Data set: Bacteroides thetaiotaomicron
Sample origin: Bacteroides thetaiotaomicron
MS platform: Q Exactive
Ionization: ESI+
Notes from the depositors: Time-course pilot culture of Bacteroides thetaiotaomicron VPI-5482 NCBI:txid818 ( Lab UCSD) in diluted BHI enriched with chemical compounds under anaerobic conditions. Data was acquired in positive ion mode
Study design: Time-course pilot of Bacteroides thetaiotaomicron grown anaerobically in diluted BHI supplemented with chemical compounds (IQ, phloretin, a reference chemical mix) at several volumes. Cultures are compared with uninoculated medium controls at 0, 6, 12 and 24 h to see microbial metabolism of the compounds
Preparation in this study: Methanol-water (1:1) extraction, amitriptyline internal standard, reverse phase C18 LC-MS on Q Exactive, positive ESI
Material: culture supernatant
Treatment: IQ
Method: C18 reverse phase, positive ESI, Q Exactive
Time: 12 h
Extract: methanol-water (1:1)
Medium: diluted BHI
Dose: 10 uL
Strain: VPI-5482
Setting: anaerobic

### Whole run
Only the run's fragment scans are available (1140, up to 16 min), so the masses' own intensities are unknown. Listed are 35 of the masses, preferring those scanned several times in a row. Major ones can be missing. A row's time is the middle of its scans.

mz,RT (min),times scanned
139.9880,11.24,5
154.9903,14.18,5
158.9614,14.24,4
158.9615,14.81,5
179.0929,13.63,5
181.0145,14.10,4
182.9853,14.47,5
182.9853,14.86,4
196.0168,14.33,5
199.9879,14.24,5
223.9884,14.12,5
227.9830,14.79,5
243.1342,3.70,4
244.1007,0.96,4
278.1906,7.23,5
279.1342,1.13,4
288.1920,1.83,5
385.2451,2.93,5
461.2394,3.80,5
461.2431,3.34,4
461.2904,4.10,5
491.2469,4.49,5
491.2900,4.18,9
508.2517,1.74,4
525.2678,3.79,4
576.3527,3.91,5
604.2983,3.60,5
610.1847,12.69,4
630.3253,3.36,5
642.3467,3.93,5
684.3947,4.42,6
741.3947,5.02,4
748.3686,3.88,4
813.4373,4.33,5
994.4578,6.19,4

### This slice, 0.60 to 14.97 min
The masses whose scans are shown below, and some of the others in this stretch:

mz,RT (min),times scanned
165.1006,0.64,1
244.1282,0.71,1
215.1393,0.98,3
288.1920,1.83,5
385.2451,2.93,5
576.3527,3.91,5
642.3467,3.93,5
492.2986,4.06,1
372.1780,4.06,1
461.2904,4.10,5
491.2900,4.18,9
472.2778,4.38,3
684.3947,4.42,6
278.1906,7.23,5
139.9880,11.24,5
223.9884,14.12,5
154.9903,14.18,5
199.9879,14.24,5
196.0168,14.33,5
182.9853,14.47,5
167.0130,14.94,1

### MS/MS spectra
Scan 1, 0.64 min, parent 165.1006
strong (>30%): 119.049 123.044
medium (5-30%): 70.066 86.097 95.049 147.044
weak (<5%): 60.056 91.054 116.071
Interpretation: Likely formula C9H12N2O ([M+H]+, ion C9H13N2O+). Much of the strong signal is not assigned to this ion.

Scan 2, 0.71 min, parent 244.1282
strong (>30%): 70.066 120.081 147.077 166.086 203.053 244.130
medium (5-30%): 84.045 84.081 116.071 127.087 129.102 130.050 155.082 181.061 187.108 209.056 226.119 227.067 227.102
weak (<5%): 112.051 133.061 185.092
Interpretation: Mass differences fit NH3 to 227.102. Small ions: 166.086 C9H12NO2+, 155.082 C7H11N2O2+, 147.077 C5H11N2O3+, 130.050 C5H8NO3+, 129.102 C6H13N2O+, 127.087 C6H11N2O+, 116.071 C5H10NO2+, 84.081 C5H10N+, 84.045 C4H6NO+, 70.066 C4H8N+. Possible markers: 84.081 (lysine or pipecolate immonium), 70.066 (proline immonium). Formula: undetermined. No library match.

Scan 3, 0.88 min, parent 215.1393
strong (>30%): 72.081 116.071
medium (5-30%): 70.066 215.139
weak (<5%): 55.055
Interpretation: [M+H]+ of C10H18N2O3; probably Valylproline, CC(C)C(N)C(=O)N1CCCC1C(=O)O or a near isomer. Confidence 0.77. Class: Carboxylic acids and derivatives.
Peak formulas, by exact mass:
70.066 C4H8N+
72.081 C4H10N+
116.071 C5H10NO2+ (C5H9NO lost)
215.139 C10H19N2O3+ (precursor)

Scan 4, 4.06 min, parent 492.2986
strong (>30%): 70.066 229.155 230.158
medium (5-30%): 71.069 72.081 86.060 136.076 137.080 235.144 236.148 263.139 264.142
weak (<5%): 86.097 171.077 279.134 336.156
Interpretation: Small ions: 136.076 C8H10NO+, 86.060 C4H8NO+, 72.081 C4H10N+, 70.066 C4H8N+. Possible markers: 136.076 (tyrosine immonium), 70.066 (proline immonium). Formula: undetermined. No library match.

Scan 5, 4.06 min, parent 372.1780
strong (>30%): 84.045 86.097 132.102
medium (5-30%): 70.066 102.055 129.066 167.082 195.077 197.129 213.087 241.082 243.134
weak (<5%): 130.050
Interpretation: Best ion formula, uncertain: C16H26N3O7+. A better scan would help confirm this. Confidence 0.86.
Ranked candidates for C16H27N3O8 [M+H-H2O]+:
Glu-Glu-Leu, CC(C)CC(NC(=O)C(CCC(=O)O)NC(=O)C(N)CCC(=O)O)C(=O)O: 0.08
Glu-Glu-Ile, CCC(C)C(NC(=O)C(CCC(=O)O)NC(=O)C(N)CCC(=O)O)C(=O)O: 0.03
none of these: 0.89
Peak formulas, by exact mass:
70.066 C4H8N+
84.045 C4H6NO+
86.097 C5H12N+
102.055 C4H8NO2+
129.066 C5H9N2O2+
132.102 C6H14NO2+
167.082 C8H11N2O2+
195.077 C9H11N2O3+
197.129 C10H17N2O2+
213.087 C9H13N2O4+
241.082 C10H13N2O5+
243.134 C11H19N2O4+

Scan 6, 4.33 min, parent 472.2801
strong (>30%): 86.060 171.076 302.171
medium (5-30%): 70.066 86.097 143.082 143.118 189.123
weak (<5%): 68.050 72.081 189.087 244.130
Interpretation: Small ions: 171.076 C7H11N2O3+, 143.118 C7H15N2O+, 143.082 C6H11N2O2+, 86.097 C5H12N+, 86.060 C4H8NO+, 70.066 C4H8N+. Possible markers: 86.097 (leucine or isoleucine immonium), 70.066 (proline immonium). Formula: undetermined. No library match.

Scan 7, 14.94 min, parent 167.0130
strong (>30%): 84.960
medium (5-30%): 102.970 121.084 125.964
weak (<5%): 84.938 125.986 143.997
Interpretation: Reads as inorganic or metal-containing ion. Confidence 0.80.

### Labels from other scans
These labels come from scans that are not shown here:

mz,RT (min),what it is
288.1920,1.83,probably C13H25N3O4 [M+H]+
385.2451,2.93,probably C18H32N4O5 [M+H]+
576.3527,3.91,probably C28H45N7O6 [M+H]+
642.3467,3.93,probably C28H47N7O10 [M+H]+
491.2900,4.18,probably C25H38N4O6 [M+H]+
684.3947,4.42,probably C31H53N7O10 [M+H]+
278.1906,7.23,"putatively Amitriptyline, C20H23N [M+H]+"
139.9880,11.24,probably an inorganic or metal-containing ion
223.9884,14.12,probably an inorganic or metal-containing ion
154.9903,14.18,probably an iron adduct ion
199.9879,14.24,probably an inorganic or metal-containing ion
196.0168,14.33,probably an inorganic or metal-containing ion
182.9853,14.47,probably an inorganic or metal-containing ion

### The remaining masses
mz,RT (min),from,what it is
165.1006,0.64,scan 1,probably C9H12N2O [M+H]+ (the spectrum may be mixed)
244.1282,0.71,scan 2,unknown
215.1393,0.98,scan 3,"likely Valylproline or an isomer, C10H18N2O3 [M+H]+"
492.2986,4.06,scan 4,unknown
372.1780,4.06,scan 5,tentatively C16H26N3O7+
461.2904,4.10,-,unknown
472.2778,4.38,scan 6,unknown
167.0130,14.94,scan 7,probably an inorganic or metal-containing ion